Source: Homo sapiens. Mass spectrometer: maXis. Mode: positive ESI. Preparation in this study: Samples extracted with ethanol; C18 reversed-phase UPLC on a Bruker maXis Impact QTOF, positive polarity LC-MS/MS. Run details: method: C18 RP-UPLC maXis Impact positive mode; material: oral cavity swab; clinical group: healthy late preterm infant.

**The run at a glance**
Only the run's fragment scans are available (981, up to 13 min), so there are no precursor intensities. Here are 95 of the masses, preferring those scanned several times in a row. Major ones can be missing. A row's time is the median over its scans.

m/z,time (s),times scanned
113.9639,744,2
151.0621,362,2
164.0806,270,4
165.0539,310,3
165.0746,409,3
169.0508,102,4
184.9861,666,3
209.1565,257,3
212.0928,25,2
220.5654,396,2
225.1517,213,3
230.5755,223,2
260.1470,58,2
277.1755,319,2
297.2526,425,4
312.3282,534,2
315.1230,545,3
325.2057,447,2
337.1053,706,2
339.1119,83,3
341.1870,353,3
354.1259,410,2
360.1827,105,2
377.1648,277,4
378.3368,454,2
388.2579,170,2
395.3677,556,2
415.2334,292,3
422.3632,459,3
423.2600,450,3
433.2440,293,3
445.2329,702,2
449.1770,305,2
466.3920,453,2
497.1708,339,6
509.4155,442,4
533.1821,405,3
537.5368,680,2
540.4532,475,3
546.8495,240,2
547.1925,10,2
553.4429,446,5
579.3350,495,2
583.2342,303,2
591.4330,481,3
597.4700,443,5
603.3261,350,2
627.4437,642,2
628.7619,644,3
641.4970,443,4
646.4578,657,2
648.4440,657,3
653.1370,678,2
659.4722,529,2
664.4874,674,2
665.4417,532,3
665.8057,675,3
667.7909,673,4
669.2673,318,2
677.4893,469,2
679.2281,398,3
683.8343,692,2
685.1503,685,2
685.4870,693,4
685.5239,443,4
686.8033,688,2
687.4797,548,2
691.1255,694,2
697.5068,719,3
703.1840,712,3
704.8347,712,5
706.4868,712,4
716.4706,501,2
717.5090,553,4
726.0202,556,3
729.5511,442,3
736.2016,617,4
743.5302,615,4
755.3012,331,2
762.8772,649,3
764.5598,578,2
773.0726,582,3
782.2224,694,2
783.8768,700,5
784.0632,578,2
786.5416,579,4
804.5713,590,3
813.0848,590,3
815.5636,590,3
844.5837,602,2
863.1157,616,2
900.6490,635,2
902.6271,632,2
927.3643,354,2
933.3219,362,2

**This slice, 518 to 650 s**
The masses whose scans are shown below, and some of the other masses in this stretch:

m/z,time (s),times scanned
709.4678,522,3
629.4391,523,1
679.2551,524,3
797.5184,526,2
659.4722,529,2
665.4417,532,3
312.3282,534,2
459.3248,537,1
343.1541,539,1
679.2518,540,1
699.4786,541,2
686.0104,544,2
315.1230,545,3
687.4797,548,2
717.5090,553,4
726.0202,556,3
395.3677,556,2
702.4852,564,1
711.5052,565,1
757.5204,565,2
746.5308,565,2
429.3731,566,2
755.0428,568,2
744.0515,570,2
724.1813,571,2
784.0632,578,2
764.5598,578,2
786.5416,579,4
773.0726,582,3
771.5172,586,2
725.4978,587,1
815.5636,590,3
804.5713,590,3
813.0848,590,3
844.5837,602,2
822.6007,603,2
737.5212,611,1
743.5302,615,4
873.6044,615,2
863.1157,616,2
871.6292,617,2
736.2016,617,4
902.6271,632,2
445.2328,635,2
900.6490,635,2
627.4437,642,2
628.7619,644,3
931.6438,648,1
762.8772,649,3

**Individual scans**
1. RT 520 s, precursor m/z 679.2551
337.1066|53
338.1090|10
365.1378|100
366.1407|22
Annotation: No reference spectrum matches. Tentative formulas, best first: C40H39O10+ 0.21.

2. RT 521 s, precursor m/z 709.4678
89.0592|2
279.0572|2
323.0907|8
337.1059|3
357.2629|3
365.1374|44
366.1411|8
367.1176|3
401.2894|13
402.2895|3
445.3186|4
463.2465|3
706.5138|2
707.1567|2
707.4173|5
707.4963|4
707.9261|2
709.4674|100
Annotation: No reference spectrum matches. Tentative formulas, best first: C43H65O8+ 0.08. Small ions: 89.0592 C4H9O2+.

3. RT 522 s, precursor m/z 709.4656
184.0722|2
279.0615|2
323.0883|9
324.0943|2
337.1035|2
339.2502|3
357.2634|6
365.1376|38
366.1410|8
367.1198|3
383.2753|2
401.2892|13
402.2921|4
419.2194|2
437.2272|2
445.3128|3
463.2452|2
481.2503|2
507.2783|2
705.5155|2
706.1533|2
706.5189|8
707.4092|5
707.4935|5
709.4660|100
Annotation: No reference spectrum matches. Tentative formulas, best first: C36H70O11P+ 0.10.

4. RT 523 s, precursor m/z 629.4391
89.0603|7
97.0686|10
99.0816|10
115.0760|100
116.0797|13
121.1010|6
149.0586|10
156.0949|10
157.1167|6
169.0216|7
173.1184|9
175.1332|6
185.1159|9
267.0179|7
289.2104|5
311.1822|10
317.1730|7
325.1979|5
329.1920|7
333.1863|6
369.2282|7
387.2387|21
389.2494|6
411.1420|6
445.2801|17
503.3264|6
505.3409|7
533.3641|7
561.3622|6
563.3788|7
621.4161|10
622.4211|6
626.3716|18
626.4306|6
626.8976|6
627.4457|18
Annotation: Ion formula probably C36H62NaO7+. This scan alone may not settle the call. (p = 0.67).
Peak assignments:
  m/z 389.2494 C18H38NaO7+
  m/z 175.1332 C9H19O3+
  m/z 173.1184 C9H17O3+
  m/z 121.1010 C9H13+
  m/z 115.0760 C6H11O2+
  m/z 99.0816 C6H11O+

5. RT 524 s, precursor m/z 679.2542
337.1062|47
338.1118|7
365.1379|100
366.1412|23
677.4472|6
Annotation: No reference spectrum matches. Tentative formulas, best first: C40H39O10+ 0.39; C33H43O15+ 0.13.

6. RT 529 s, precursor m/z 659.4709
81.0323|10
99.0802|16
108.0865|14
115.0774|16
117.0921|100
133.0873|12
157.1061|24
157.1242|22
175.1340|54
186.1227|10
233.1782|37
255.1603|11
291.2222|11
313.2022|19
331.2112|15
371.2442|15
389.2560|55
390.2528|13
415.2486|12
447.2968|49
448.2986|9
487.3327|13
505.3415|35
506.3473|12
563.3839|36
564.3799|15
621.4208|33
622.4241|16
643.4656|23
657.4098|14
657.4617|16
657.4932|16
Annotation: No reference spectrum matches. Formula: undetermined. Small ions: 157.1242 C9H17O2+, 115.0774 C6H11O2+.

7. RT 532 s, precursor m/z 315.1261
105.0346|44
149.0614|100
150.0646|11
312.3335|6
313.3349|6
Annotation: Likely Diethylene glycol dibenzoate, O=C(OCCOCCOC(=O)c1ccccc1)c1ccccc1 or a close isomer (C18H18O5, [M+H]+). (p = 0.89).
Candidates for C18H18O5 [M+H]+, with the chance of each:
  Diethylene glycol dibenzoate, O=C(OCCOCCOC(=O)c1ccccc1)c1ccccc1 (0.45)
  other (0.55)
Peak assignments:
  m/z 149.0614 C9H9O2+
  m/z 105.0346 C7H5O+

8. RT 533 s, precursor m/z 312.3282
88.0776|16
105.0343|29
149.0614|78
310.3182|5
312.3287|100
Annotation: Composition C20H42NO+; not identified further. This scan alone may not settle the call.

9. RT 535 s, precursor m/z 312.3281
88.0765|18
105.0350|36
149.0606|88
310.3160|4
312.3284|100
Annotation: Composition C20H42NO+; not identified further. This scan alone may not settle the call.

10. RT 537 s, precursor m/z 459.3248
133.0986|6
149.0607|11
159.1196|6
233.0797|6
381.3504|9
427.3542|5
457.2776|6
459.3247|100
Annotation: Ion formula probably C30H44NaO2+. Another ion of the same compound would help confirm this.

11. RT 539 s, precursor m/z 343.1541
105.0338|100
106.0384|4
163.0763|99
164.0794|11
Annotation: Tentatively Di(propylene glycol) dibenzoate, CC(COCC(C)OC(=O)c1ccccc1)OC(=O)c1ccccc1 (C20H22O5, [M+H]+). (p = 0.61).
Candidates for C20H22O5 [M+H]+, with the chance of each:
  Di(propylene glycol) dibenzoate, CC(COCC(C)OC(=O)c1ccccc1)OC(=O)c1ccccc1 (0.61)
  2-(2-benzoyloxypropoxy)propyl benzoate, CC(COC(=O)c1ccccc1)OCC(C)OC(=O)c1ccccc1 (0.11)
  3-(3-benzoyloxypropoxy)propyl benzoate, O=C(OCCCOCCCOC(=O)c1ccccc1)c1ccccc1 (0.10)
  2-(1-benzoyloxypropan-2-yloxy)propyl benzoate, CC(COC(=O)c1ccccc1)OC(C)COC(=O)c1ccccc1 (0.09)
  other (0.09)
Peak assignments:
  m/z 163.0763 C10H11O2+
  m/z 105.0338 C7H5O+

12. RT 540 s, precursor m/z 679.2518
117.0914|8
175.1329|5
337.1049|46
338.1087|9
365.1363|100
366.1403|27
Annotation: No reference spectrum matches. Tentative formulas, best first: C40H39O10+ 0.23.

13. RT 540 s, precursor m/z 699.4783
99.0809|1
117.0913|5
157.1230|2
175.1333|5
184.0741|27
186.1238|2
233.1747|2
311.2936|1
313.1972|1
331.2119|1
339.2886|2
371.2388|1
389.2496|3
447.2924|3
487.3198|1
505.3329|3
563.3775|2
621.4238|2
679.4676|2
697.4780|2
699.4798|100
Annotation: A weak lead: PC 30:4, C38H68NO8P, [M+H]+. What was isolated is the M+1 isotope of that ion. (p = 0.53)

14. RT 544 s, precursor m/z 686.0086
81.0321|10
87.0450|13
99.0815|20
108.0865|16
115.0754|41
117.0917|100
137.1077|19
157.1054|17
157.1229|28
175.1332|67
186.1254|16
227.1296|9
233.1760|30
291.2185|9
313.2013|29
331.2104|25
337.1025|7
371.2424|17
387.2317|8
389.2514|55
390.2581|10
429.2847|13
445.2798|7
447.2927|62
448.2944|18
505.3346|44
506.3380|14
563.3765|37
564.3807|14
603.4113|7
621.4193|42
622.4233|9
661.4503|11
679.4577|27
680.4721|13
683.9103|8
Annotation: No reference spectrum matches. Formula: undetermined. Small ions: 87.0450 C4H7O2+.

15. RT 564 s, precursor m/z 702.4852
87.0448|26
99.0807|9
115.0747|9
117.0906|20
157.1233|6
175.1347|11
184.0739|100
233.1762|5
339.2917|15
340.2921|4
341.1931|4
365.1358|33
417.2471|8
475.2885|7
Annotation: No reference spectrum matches. Tentative formulas, best first: C41H69NO6P+ 0.09. Small ions: 87.0448 C4H7O2+.

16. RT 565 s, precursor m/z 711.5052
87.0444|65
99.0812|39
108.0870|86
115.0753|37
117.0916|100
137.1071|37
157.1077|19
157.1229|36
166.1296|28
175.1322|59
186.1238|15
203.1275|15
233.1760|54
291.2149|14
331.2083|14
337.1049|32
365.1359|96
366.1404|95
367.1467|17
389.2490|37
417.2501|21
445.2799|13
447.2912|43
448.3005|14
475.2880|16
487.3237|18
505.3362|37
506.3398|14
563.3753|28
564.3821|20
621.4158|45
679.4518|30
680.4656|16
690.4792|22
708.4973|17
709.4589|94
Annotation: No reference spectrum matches. Formula: undetermined. Losses from the precursor: CH5N to 680.4656. Small ions: 87.0444 C4H7O2+.

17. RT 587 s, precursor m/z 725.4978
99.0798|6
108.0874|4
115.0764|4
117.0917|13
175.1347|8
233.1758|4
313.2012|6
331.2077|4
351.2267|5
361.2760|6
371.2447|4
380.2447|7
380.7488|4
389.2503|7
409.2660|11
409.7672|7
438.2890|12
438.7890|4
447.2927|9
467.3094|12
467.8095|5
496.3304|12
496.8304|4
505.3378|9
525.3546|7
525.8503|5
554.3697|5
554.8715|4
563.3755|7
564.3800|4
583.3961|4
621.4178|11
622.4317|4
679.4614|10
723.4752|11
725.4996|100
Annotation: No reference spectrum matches. Formula: undetermined. Losses from the precursor: C2H6O to 679.4614.

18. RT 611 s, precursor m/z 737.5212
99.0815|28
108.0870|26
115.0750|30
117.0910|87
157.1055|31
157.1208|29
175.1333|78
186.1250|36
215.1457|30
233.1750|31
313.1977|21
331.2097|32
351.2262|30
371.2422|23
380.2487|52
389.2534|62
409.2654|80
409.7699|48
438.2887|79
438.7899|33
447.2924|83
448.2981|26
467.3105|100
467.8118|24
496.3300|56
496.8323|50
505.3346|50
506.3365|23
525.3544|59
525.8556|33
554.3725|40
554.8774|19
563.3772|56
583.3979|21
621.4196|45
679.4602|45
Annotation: Ion formula probably C41H74N2O7P+. This scan alone may not settle the call. (p = 0.71).
Peak assignments:
  m/z 621.4196 C38H58N2O3P+
  m/z 563.3772 C28H56N2O7P+
  m/z 505.3346 C26H50O7P+
  m/z 447.2924 C23H44O6P+
  m/z 409.2654 C22H38N2O3P+
  m/z 233.1750 C12H25O4+
  m/z 215.1457 C15H19O+
  m/z 175.1333 C9H19O3+
  m/z 157.1208 C9H17O2+
  m/z 117.0910 C6H13O2+
  m/z 115.0750 C6H11O2+
  m/z 99.0815 C6H11O+

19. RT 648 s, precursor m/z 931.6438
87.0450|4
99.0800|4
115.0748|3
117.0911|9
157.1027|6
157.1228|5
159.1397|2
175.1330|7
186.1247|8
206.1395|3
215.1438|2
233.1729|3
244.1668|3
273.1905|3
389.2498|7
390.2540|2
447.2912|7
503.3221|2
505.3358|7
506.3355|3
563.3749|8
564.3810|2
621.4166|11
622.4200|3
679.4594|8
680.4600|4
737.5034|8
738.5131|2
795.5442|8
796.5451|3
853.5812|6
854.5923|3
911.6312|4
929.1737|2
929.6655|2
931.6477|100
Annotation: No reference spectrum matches. Formula: undetermined. Losses from the precursor: HF to 911.6312. Small ions: 87.0450 C4H7O2+.

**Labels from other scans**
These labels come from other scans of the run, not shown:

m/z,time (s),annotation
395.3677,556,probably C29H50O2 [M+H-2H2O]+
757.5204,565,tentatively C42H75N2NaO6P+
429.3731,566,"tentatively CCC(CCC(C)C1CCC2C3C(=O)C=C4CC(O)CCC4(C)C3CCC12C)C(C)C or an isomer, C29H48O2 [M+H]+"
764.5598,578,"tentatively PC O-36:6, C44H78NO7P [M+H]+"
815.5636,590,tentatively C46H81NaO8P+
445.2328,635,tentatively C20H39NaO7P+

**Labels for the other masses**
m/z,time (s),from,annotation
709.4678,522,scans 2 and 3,unknown
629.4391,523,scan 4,tentatively C36H62NaO7+
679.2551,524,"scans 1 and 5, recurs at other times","unknown (perhaps background, or a peak's tail)"
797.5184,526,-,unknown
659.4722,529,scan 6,unknown
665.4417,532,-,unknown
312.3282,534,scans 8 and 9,probably C20H42NO+
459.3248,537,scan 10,tentatively C30H44NaO2+
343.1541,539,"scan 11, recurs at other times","tentatively Di(propylene glycol) dibenzoate, C20H22O5 [M+H]+, usually a lab contaminant (perhaps background, or a peak's tail)"
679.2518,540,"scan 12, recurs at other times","unknown (perhaps background, or a peak's tail)"
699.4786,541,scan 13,perhaps an isotope peak of C38H69NO8P+
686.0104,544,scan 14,unknown
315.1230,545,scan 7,"likely Diethylene glycol dibenzoate or an isomer, C18H18O5 [M+H]+, usually a lab contaminant"
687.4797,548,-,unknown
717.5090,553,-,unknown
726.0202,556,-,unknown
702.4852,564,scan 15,unknown
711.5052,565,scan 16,unknown
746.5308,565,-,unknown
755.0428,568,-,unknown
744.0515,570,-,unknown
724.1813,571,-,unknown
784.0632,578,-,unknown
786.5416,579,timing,probably [M+Na]+ of the molecule that gives 764.5598 (tentatively PC O-36:6)
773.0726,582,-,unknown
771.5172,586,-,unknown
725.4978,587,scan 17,unknown
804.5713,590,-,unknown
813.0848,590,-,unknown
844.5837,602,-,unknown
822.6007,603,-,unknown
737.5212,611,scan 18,tentatively C41H74N2O7P+
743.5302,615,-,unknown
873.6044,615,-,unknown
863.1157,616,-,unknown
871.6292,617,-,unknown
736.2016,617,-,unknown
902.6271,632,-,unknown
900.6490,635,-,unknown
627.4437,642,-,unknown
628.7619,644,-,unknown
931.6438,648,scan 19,unknown
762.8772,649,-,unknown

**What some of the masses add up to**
- At 578 s, 2 masses probably come from one molecule, tentatively PC O-36:6 (C44H78NO7P): 764.5598 [M+H]+ and 786.5416 [M+Na]+.